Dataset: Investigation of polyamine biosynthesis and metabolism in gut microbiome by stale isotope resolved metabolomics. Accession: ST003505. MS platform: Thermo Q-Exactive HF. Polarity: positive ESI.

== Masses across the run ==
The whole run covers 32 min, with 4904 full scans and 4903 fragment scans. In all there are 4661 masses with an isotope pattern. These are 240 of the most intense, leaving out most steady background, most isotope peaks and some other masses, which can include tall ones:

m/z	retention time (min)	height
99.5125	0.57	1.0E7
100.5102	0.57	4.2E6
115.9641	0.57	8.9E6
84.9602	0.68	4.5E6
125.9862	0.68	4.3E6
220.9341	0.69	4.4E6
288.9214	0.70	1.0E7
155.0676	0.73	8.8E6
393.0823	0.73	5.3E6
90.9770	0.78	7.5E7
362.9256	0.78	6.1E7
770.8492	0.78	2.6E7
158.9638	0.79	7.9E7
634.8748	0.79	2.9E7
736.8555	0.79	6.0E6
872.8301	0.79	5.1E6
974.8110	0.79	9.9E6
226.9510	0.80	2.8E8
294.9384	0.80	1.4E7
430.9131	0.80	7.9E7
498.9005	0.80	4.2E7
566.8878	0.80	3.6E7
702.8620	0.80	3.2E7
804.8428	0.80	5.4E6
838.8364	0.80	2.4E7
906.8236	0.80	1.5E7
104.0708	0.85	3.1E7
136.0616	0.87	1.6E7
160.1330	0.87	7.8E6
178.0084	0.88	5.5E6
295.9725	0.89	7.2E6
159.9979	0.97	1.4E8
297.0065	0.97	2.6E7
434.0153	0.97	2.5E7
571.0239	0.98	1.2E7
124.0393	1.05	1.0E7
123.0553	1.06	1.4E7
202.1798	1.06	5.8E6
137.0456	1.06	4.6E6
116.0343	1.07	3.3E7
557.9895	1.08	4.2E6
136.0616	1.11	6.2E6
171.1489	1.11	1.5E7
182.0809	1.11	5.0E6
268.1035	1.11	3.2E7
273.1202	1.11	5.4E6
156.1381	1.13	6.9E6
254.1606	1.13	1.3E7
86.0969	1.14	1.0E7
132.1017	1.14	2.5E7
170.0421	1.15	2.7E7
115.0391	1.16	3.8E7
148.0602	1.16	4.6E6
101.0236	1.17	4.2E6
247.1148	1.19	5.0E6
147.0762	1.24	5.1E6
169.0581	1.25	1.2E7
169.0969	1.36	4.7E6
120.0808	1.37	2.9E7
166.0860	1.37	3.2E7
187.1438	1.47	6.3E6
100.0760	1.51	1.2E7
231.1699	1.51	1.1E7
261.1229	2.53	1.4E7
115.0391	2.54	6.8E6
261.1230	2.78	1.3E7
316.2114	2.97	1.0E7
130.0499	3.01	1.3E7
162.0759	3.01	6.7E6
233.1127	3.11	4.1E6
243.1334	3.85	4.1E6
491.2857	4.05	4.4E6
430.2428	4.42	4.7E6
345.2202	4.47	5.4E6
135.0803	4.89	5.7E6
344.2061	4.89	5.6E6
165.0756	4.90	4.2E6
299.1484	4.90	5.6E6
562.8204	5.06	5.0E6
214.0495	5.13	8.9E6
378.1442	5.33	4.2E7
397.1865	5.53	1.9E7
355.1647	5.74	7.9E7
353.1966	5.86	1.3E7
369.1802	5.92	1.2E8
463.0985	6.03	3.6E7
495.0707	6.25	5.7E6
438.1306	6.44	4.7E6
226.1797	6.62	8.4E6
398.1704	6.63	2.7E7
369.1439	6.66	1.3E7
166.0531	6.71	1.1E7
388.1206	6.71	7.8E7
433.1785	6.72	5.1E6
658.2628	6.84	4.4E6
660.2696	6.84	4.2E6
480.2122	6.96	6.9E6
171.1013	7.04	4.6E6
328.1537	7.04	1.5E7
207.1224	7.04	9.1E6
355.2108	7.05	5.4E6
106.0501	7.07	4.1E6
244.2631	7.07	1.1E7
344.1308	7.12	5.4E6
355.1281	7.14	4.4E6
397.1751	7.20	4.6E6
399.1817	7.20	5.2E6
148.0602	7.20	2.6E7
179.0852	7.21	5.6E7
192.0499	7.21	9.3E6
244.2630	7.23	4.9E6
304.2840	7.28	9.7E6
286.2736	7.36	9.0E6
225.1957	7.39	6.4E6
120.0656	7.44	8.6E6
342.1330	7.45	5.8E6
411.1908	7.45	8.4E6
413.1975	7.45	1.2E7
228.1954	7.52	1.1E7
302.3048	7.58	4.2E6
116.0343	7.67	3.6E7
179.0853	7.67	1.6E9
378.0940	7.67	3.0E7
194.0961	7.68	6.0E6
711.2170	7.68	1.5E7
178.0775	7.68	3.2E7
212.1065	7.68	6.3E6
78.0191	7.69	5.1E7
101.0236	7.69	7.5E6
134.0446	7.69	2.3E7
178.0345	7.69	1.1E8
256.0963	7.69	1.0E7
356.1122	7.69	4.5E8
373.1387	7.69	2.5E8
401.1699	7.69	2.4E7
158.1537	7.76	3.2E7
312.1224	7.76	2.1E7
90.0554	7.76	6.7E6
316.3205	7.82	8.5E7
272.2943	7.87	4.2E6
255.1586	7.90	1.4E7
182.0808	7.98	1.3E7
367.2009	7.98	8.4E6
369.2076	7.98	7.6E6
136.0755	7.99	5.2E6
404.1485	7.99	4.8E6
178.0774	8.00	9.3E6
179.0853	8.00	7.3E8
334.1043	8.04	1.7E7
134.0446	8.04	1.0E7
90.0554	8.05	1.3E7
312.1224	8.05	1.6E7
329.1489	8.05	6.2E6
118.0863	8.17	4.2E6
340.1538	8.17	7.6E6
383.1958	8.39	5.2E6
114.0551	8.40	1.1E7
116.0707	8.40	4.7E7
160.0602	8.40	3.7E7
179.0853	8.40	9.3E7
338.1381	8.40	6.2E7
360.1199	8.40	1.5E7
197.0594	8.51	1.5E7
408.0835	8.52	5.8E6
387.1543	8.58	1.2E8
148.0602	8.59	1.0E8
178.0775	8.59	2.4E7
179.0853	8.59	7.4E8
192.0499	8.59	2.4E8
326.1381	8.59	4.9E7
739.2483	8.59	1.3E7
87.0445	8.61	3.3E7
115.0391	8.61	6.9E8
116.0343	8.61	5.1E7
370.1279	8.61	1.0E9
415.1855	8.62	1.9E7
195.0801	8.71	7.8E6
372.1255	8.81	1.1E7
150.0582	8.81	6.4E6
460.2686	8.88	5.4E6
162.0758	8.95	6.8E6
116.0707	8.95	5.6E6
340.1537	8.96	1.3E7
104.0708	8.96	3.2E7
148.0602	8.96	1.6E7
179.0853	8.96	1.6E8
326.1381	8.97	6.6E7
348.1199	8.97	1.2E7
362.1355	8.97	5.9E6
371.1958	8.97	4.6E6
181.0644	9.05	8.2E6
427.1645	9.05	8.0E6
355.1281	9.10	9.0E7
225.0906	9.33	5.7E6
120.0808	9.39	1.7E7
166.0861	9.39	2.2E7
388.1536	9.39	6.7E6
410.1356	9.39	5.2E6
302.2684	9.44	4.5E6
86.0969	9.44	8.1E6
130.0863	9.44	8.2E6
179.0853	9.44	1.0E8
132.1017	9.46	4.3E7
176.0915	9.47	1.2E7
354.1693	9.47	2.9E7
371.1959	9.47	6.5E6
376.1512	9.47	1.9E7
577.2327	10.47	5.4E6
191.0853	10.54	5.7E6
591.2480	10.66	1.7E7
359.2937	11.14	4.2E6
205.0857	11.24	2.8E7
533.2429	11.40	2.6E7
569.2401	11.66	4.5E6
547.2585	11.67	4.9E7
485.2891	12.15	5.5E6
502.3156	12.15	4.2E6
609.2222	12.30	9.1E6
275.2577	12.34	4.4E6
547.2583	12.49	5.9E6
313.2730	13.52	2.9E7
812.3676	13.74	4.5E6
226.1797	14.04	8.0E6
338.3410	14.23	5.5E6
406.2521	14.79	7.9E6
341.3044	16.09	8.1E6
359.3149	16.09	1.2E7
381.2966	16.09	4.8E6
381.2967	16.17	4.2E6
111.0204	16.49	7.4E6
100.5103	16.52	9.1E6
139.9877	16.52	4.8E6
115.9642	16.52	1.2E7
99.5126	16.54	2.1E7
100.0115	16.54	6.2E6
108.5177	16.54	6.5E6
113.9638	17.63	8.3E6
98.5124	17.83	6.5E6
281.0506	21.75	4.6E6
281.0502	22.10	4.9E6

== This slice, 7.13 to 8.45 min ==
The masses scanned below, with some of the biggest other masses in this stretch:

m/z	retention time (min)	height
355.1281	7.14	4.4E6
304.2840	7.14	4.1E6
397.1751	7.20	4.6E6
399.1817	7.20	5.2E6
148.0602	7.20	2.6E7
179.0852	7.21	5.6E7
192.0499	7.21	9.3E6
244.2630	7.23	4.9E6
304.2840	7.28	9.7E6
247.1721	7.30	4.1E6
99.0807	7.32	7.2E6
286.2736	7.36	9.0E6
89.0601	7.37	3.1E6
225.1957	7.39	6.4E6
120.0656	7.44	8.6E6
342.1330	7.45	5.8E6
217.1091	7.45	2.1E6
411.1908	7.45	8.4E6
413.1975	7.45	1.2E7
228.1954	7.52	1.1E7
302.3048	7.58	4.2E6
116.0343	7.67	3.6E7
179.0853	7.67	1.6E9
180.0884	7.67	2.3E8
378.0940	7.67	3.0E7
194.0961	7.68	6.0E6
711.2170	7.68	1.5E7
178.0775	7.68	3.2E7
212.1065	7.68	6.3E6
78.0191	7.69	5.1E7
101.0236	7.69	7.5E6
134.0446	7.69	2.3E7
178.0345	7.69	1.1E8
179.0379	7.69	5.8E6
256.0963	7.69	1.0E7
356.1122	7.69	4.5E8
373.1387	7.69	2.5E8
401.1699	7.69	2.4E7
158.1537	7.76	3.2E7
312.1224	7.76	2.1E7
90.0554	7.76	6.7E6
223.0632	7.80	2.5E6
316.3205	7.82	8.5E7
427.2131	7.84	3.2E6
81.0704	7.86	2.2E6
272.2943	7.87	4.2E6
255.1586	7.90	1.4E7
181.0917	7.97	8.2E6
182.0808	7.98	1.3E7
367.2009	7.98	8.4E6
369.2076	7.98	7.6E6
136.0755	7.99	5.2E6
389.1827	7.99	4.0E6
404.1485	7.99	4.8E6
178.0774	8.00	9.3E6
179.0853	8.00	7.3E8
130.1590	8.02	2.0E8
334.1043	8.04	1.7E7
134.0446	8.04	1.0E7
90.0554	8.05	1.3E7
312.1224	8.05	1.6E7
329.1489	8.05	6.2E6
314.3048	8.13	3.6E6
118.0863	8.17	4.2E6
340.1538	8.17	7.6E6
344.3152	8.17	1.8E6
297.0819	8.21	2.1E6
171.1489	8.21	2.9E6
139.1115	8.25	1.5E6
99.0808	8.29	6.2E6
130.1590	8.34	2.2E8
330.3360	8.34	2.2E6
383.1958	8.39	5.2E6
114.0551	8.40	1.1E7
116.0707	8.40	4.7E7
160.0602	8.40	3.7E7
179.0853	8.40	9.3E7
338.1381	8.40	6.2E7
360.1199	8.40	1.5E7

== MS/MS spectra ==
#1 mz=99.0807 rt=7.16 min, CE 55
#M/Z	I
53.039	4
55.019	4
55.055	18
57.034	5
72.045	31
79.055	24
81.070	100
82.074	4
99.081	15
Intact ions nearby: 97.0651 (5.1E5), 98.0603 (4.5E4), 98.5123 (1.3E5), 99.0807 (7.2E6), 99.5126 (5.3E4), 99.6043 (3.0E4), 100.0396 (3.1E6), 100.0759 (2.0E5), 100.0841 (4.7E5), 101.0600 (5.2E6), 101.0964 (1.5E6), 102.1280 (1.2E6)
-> C6H11O+; most likely C6H10O as [M+H]+. No structure assigned.
Structure candidates for C6H10O [M+H]+, most likely first:
Cyclohexanone, O=C1CCCCC1, p=0.25
3-methylcyclopentanone, CC1CCC(=O)C1, p=0.08
4-hexen-3-one, CC=CC(=O)CC, p=0.07
none of these, p=0.60
Assigned peaks:
55.055 C4H7+ (C2H4O lost)
57.034 C3H5O+ (C3H6 lost)
81.070 C6H9+ (H2O lost)
99.081 C6H11O+ precursor

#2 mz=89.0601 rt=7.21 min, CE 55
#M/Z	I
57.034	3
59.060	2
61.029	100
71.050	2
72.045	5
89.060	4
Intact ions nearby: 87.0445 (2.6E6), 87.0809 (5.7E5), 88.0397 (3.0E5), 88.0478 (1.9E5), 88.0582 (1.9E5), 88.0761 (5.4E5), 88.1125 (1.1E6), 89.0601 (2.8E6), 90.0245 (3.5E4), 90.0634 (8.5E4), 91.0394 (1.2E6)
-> C4H9O2+; most likely C4H8O2 as [M+H]+. No structure assigned.
Structure candidates for C4H8O2 [M+H]+, most likely first:
Ethyl acetate, CCOC(C)=O, p=0.41
2-methoxy-3-methyloxirane, COC1OC1C, p=0.05
2-methyloxetan-2-ol, CC1(O)CCO1, p=0.04
none of these, p=0.50
Assigned peaks:
61.029 C2H5O2+ (C2H4 lost)
89.060 C4H9O2+ precursor

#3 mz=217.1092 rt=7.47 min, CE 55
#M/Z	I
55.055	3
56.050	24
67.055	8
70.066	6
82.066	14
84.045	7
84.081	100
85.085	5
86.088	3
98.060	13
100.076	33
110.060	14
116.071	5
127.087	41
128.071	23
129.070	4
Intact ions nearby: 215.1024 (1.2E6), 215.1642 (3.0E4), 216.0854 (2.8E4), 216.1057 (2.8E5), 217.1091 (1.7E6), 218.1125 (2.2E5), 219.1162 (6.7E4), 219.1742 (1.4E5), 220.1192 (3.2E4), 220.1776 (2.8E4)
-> Small ions: 127.087 C6H11N2O+, 110.060 C6H8NO+, 100.076 C5H10NO+, 98.060 C5H8NO+, 84.081 C5H10N+, 84.045 C4H6NO+, 82.066 C5H8N+. No confident formula. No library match.

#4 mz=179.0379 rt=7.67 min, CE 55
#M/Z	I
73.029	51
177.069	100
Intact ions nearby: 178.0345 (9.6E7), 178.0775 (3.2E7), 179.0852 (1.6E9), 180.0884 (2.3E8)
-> Best ion formula, uncertain: C5H8NO6+. What was isolated is the M+1 isotope of that ion. The spectrum may be mixed.

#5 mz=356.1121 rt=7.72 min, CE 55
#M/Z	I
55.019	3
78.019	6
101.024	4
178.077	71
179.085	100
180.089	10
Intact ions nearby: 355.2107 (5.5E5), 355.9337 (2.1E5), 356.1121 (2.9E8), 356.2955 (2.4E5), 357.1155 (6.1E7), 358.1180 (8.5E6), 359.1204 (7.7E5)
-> Best ion formula, uncertain: C19H18NO6+.
Assigned peaks:
78.019 CH4NO3+
178.077 C14H10+•
179.085 C14H11+

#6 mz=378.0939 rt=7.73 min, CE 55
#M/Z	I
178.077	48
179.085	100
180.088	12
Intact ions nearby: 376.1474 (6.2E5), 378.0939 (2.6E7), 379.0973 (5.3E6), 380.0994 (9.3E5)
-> Appears at about the same time as scan 5, and the two masses fit one molecule, C19H17NO6, as [M+H]+ there and [M+Na]+ here. That would make the ion C19H17NNaO6+.
Assigned peaks:
178.077 C14H10+•
179.085 C14H11+

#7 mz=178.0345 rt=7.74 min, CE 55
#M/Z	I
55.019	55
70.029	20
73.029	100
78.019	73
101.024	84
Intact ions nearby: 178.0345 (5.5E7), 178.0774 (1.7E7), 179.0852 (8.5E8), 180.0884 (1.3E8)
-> Best ion formula, uncertain: C5H8NO6+.
Assigned peaks:
55.019 C3H3O+
70.029 C3H4NO+
73.029 C3H5O2+
78.019 CH4NO3+
101.024 C4H5O3+ (CH3NO3 lost)

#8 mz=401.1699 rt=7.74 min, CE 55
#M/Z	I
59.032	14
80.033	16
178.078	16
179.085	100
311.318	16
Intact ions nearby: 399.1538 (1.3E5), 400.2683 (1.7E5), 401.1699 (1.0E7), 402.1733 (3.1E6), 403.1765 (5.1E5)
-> Tentative formulas, best first: C21H25N2O6+, score 0.41. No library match.

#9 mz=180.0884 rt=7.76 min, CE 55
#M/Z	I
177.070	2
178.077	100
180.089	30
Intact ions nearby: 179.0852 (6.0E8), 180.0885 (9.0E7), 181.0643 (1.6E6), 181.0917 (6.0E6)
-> The ion is C14H11+. What was isolated is the M+1 isotope of that ion.

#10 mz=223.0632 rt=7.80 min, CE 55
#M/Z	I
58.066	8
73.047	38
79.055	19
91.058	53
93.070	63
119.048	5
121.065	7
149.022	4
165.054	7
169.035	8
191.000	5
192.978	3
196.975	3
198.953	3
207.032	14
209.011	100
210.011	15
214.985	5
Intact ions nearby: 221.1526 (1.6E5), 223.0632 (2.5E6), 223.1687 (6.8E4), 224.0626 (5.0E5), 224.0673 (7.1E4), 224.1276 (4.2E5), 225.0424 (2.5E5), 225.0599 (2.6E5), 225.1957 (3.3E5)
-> Small ions: 121.065 C8H9O+, 93.070 C7H9+, 79.055 C6H7+. No confident formula. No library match.

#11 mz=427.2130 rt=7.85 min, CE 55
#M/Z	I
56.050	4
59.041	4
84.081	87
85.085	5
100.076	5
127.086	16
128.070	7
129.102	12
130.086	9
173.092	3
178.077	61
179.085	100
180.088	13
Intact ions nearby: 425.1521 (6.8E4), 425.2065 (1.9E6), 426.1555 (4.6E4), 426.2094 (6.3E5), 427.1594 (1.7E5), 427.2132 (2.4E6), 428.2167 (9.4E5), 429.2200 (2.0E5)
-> Small ions: 130.086 C6H12NO2+, 129.102 C6H13N2O+, 128.070 C6H10NO2+, 127.086 C6H11N2O+, 84.081 C5H10N+. No confident formula. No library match.

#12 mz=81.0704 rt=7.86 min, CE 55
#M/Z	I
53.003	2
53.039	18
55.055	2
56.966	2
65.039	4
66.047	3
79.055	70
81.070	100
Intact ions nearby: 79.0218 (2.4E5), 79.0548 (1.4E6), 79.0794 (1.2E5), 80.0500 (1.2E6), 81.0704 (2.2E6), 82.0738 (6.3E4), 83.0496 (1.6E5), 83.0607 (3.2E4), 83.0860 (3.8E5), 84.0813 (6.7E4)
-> Neutral losses: C2H4 to 53.039. Small ions: 79.055 C6H7+. No confident formula. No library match.

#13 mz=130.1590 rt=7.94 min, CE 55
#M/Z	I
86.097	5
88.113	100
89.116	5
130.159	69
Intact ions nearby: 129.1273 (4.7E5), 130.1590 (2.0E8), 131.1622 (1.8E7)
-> The ion is C8H20N+.
Assigned peaks:
86.097 C5H12N+ (C3H8 lost)
88.113 C5H14N+ (C3H6 lost)
130.159 C8H20N+ precursor

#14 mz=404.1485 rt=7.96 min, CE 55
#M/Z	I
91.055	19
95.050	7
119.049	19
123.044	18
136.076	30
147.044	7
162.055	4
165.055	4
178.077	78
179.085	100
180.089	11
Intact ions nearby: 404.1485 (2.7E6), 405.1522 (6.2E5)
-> [M+H]+ of C24H21NO5; best candidate, uncertain: Fmoc-Tyr-OH, O=C(NC(Cc1ccc(O)cc1)C(=O)O)OCC1c2ccccc2-c2ccccc21. Likely class: Carboxylic acids and derivatives.
Structure candidates for C24H21NO5 [M+H]+, most likely first:
Fmoc-Tyr-OH, O=C(NC(Cc1ccc(O)cc1)C(=O)O)OCC1c2ccccc2-c2ccccc21, p=0.61
none of these, p=0.39
Assigned peaks:
91.055 C7H7+
95.050 C6H7O+
119.049 C8H7O+
123.044 C7H7O2+
136.076 C8H10NO+
147.044 C9H7O2+
178.077 C14H10+•
179.085 C14H11+

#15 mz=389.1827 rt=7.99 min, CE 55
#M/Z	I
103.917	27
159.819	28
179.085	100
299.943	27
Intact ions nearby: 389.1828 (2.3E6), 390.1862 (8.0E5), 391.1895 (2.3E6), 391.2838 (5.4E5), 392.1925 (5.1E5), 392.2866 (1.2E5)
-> The ion is C22H26N2NaO3+. Another ion of the same compound would help confirm this.

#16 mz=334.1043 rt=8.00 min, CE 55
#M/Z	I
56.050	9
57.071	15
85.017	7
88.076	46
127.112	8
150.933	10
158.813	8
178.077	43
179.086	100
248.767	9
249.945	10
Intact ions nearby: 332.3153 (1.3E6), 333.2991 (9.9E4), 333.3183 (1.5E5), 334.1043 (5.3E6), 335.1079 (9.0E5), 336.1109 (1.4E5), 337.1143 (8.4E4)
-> C18H17NNaO4+; most likely C18H17NO4 as [M+Na]+. No structure assigned. Another ion of the same compound would help confirm this.
Assigned peaks:
56.050 C3H6N+
57.071 C4H9+
88.076 C4H10NO+
178.077 C14H10+•
179.086 C14H11+

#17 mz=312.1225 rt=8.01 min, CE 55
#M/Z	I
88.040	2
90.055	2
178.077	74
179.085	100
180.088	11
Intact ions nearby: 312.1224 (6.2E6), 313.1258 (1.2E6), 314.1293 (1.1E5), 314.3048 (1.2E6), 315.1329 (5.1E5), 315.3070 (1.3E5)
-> Appears at about the same time as scan 16, and the two masses fit one molecule, C18H17NO4, as [M+Na]+ there and [M+H]+ here. That would make the ion C18H18NO4+.
Assigned peaks:
178.077 C14H10+•
179.085 C14H11+

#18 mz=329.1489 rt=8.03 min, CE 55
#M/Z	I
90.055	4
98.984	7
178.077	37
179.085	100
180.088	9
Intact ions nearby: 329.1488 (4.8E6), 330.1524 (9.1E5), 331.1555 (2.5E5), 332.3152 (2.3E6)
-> Appears at about the same time as scan 16, and together they fit one molecule, C18H17NO4, as [M+Na]+ there and [M+NH4]+ here. That would make the ion C18H21N2O4+.
Structure candidates for C18H17NO4 [M+NH4]+, most likely first:
Fmoc-Ala-OH, CC(NC(=O)OCC1c2ccccc2-c2ccccc21)C(=O)O, p=0.43
Fmoc-Sar-OH, CN(CC(=O)O)C(=O)OCC1c2ccccc2-c2ccccc21, p=0.13
none of these, p=0.44
Assigned peaks:
90.055 C3H8NO2+
178.077 C14H10+•
179.085 C14H11+

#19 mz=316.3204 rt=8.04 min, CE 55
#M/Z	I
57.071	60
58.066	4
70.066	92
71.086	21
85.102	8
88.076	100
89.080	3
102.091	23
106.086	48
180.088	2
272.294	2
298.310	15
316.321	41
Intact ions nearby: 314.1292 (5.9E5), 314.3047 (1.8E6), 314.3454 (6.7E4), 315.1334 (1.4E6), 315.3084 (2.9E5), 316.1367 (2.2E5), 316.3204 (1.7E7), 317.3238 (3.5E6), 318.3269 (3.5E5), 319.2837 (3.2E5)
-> The ion is C19H42NO2+.
Assigned peaks:
57.071 C4H9+
71.086 C5H11+
85.102 C6H13+
298.310 C19H40NO+ (H2O lost)
316.321 C19H42NO2+ precursor

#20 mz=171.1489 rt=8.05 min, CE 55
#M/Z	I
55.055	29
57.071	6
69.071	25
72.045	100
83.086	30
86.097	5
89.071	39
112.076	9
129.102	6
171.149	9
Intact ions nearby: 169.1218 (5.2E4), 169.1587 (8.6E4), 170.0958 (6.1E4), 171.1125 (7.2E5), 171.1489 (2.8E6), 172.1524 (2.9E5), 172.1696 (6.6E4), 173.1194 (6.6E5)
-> C9H19N2O+; most likely C9H18N2O as [M+H]+. No structure assigned.
Structure candidates for C9H18N2O [M+H]+, most likely first:
3-Cyclohexyl-1,1-dimethylurea, CN(C)C(=O)NC1CCCCC1, p=0.18
none of these, p=0.82
Assigned peaks:
55.055 C4H7+
57.071 C4H9+
69.071 C5H9+
72.045 C3H6NO+ (C6H13N lost)
83.086 C6H11+ (C3H8N2O lost)
86.097 C5H12N+ (C4H7NO lost)
89.071 C3H9N2O+ (C6H10 lost)
112.076 C6H10NO+ (C3H9N lost)
129.102 C6H13N2O+ (C3H6 lost)
171.149 C9H19N2O+ precursor

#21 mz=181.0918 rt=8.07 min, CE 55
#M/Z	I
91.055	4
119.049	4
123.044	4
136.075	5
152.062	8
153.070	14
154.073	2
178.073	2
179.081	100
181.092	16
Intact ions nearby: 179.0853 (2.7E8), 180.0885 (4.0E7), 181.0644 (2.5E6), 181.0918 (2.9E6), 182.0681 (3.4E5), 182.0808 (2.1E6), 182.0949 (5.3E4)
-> Best ion formula, uncertain: C14H11+. What was isolated is the M+2 isotope of that ion.

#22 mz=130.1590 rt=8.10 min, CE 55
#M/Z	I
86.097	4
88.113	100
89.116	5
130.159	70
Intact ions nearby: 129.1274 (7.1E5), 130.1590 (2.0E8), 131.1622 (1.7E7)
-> The ion is C8H20N+. Likely class: Organonitrogen compounds.
Assigned peaks:
86.097 C5H12N+ (C3H8 lost)
88.113 C5H14N+ (C3H6 lost)
130.159 C8H20N+ precursor

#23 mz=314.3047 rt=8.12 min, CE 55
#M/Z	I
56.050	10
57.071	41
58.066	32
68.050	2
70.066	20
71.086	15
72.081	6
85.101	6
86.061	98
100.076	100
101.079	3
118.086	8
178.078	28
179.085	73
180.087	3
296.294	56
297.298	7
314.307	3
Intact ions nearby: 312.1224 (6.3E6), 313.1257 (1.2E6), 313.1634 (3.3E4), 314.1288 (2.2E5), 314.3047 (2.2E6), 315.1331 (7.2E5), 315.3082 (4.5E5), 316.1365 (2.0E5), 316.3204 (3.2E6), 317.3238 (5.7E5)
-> C19H40NO2+; most likely C19H39NO2 as [M+H]+. No structure assigned.
Assigned peaks:
56.050 C3H6N+
57.071 C4H9+
58.066 C3H8N+
70.066 C4H8N+
71.086 C5H11+
72.081 C4H10N+
85.101 C6H13+
86.061 C4H8NO+
100.076 C5H10NO+
118.086 C5H12NO2+
314.307 C19H40NO2+ precursor

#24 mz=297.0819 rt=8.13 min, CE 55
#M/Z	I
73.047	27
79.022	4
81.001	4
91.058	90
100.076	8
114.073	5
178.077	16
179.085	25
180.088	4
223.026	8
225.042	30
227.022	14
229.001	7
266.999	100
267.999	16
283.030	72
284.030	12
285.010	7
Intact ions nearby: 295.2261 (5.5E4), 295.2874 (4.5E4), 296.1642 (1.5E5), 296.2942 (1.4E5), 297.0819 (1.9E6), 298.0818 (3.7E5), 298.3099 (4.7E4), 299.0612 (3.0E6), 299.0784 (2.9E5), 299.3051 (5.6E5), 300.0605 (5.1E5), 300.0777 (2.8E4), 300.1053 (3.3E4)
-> Likely siloxane background ion.

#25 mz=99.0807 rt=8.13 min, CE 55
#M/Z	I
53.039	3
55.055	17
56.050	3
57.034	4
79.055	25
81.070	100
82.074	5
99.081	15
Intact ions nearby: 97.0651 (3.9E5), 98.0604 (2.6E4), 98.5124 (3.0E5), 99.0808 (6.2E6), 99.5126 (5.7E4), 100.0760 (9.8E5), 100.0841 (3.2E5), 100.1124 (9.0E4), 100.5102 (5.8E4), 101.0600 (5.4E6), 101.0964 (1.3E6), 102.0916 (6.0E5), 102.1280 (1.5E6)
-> C6H11O+; most likely C6H10O as [M+H]+. No structure assigned.
Structure candidates for C6H10O [M+H]+, most likely first:
Cyclohexanone, O=C1CCCCC1, p=0.25
3-methylcyclopentanone, CC1CCC(=O)C1, p=0.08
4-hexen-3-one, CC=CC(=O)CC, p=0.07
none of these, p=0.60
Assigned peaks:
55.055 C4H7+ (C2H4O lost)
57.034 C3H5O+ (C3H6 lost)
81.070 C6H9+ (H2O lost)
99.081 C6H11O+ precursor

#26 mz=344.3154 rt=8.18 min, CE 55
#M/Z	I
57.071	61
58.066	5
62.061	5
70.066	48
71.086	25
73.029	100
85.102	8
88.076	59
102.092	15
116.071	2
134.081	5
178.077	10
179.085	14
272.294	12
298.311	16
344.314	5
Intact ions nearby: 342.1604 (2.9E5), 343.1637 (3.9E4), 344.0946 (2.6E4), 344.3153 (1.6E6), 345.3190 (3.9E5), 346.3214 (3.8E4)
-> The ion is C20H42NO3+.
Assigned peaks:
57.071 C4H9+
58.066 C3H8N+
62.061 C2H8NO+
70.066 C4H8N+
71.086 C5H11+
73.029 C3H5O2+
85.102 C6H13+
88.076 C4H10NO+
102.092 C5H12NO+
134.081 C5H12NO3+
272.294 C17H38NO+ (C3H4O2 lost)
298.311 C19H40NO+ (CH2O2 lost)
344.314 C20H42NO3+ precursor

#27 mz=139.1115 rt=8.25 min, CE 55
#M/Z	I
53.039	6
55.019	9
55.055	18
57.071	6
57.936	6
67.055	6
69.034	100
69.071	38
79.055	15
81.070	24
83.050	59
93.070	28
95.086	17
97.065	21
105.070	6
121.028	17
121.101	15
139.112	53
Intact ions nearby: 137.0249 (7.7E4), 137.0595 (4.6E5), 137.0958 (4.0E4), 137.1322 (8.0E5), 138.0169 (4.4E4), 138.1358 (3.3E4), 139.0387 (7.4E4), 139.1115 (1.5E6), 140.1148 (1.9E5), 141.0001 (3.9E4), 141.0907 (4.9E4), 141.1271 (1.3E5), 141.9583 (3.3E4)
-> C9H15O+; most likely C9H14O as [M+H]+. No structure assigned.
Assigned peaks:
53.039 C4H5+ (C5H10O lost)
55.019 C3H3O+ (C6H12 lost)
55.055 C4H7+ (C5H8O lost)
57.071 C4H9+ (C5H6O lost)
67.055 C5H7+ (C4H8O lost)
69.034 C4H5O+ (C5H10 lost)
69.071 C5H9+ (C4H6O lost)
79.055 C6H7+ (C3H8O lost)
81.070 C6H9+ (C3H6O lost)
83.050 C5H7O+ (C4H8 lost)
93.070 C7H9+ (C2H6O lost)
95.086 C7H11+ (C2H4O lost)
97.065 C6H9O+ (C3H6 lost)
105.070 C8H9+
121.101 C9H13+ (H2O lost)
139.112 C9H15O+ precursor

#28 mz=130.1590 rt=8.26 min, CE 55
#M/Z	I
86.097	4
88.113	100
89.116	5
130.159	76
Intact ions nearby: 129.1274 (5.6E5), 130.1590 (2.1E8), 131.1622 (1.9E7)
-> The ion is C8H20N+. Likely class: Organonitrogen compounds.
Assigned peaks:
88.113 C5H14N+ (C3H6 lost)
130.159 C8H20N+ precursor

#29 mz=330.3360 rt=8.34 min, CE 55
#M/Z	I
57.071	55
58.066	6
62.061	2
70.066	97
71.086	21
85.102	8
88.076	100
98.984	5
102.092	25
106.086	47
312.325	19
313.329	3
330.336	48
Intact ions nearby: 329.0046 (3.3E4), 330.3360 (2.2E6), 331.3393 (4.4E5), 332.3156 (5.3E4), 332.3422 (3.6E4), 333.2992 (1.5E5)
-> The ion is C20H44NO2+.
Assigned peaks:
57.071 C4H9+
71.086 C5H11+
85.102 C6H13+
330.336 C20H44NO2+ precursor

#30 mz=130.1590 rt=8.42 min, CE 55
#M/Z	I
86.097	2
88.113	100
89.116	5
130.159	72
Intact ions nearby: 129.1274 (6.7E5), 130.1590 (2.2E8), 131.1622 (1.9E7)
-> The ion is C8H20N+. Likely class: Organonitrogen compounds.
Assigned peaks:
88.113 C5H14N+ (C3H6 lost)
130.159 C8H20N+ precursor

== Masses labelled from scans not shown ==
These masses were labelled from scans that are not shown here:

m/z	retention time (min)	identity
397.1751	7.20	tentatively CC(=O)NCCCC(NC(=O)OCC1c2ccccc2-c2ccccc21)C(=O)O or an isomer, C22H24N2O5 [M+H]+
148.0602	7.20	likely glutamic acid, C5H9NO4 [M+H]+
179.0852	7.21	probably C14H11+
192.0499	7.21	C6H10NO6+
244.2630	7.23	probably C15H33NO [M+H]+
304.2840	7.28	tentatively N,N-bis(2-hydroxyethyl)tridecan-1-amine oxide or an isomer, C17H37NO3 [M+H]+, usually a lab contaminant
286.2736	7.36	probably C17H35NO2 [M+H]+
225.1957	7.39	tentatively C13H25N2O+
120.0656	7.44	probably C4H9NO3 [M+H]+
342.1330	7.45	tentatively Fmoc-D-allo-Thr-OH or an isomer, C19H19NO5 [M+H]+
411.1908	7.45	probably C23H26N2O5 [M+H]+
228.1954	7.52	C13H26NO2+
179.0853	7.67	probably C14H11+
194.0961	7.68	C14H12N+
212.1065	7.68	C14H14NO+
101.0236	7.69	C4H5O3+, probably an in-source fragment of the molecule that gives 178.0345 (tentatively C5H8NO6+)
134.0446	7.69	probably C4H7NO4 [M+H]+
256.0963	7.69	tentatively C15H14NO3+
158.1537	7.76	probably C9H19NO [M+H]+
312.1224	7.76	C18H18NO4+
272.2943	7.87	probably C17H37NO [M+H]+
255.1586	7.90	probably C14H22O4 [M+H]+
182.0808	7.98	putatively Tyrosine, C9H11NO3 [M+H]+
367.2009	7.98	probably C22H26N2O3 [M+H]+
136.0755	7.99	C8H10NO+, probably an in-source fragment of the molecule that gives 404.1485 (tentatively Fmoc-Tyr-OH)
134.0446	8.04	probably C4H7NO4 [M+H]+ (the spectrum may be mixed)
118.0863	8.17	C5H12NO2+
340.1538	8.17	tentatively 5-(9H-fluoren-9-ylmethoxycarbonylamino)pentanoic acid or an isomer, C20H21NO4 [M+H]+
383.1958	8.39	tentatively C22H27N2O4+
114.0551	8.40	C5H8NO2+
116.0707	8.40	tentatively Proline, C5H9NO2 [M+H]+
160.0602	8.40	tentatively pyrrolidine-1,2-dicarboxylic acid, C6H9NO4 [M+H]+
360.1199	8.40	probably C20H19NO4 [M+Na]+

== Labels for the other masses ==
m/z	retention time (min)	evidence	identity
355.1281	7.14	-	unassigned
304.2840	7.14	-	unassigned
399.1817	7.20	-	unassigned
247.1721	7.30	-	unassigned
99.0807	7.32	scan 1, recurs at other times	probably C6H10O [M+H]+ (perhaps background, or a peak's tail)
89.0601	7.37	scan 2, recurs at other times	probably C4H8O2 [M+H]+ (perhaps background, or a peak's tail)
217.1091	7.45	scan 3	unassigned
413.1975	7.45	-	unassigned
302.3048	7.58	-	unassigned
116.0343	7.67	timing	probably [M+H-H2O]+ of the molecule that gives 134.0446 (C4H7NO4)
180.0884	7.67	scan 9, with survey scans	probably an isotope peak of 179.0853
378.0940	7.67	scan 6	probably C19H17NO6 [M+Na]+
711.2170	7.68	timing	probably [2M+H]+ of the molecule that gives 378.0940 (C19H17NO6)
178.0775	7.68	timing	probably an in-source fragment of the molecule that gives 378.0940 (C19H17NO6)
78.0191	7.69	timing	probably an in-source fragment of the molecule that gives 178.0345 (tentatively C5H8NO6+)
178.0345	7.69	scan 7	tentatively C5H8NO6+
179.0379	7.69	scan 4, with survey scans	probably an isotope peak of 178.0345
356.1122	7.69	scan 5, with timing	probably [M+H]+ of the molecule that gives 378.0940 (C19H17NO6)
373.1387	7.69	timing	probably [M+NH4]+ of the molecule that gives 378.0940 (C19H17NO6)
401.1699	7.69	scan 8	unassigned
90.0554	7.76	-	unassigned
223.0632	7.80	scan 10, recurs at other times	unassigned (perhaps background, or a peak's tail)
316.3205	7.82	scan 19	C19H42NO2+
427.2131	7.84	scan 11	unassigned
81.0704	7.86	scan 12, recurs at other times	unassigned (perhaps background, or a peak's tail)
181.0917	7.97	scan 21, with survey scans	probably an isotope peak of 179.0853
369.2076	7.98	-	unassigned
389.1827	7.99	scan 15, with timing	probably [M+Na]+ of the molecule that gives 367.2009 (C22H26N2O3)
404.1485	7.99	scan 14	tentatively Fmoc-Tyr-OH, C24H21NO5 [M+H]+
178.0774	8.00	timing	probably an in-source fragment of the molecule that gives 404.1485 (tentatively Fmoc-Tyr-OH)
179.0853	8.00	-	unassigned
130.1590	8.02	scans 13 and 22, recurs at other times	C8H20N+ (perhaps background, or a peak's tail)
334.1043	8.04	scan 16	probably C18H17NO4 [M+Na]+
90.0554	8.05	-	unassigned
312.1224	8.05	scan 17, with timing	probably [M+H]+ of the molecule that gives 334.1043 (C18H17NO4)
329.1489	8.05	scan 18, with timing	probably [M+NH4]+ of the molecule that gives 334.1043 (C18H17NO4)
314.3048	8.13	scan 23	probably C19H39NO2 [M+H]+
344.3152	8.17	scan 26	C20H42NO3+
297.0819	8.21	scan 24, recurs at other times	probably a siloxane background ion (perhaps background, or a peak's tail)
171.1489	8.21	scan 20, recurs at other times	probably C9H18N2O [M+H]+ (perhaps background, or a peak's tail)
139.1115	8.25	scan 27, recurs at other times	probably C9H14O [M+H]+ (perhaps background, or a peak's tail)
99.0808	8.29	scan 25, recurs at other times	probably C6H10O [M+H]+ (perhaps background, or a peak's tail)
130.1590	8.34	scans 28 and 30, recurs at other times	C8H20N+ (perhaps background, or a peak's tail)
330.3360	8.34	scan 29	C20H44NO2+
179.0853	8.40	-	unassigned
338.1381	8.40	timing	probably [M+H]+ of the molecule that gives 360.1199 (C20H19NO4)

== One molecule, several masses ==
- At 7.67 min, 5 masses probably come from one molecule, C19H17NO6: 378.0940 [M+Na]+, 356.1122 [M+H]+, 373.1387 [M+NH4]+, 711.2170 [2M+H]+ and 178.0775 fragment.
- At 7.69 min, 2 masses probably come from one molecule, C4H7NO4: 134.0446 [M+H]+ and 116.0343 [M+H-H2O]+.
- At 7.98 min, 2 masses probably come from one molecule, C22H26N2O3: 367.2009 [M+H]+ and 389.1827 [M+Na]+.
- At 7.99 min, 3 masses probably come from one molecule, tentatively Fmoc-Tyr-OH (C24H21NO5): 404.1485 [M+H]+, 136.0755 fragment and 178.0774 fragment.
- At 8.04 min, 3 masses probably come from one molecule, C18H17NO4: 334.1043 [M+Na]+, 312.1224 [M+H]+ and 329.1489 [M+NH4]+.
- At 8.40 min, 2 masses probably come from one molecule, C20H19NO4: 360.1199 [M+Na]+ and 338.1381 [M+H]+.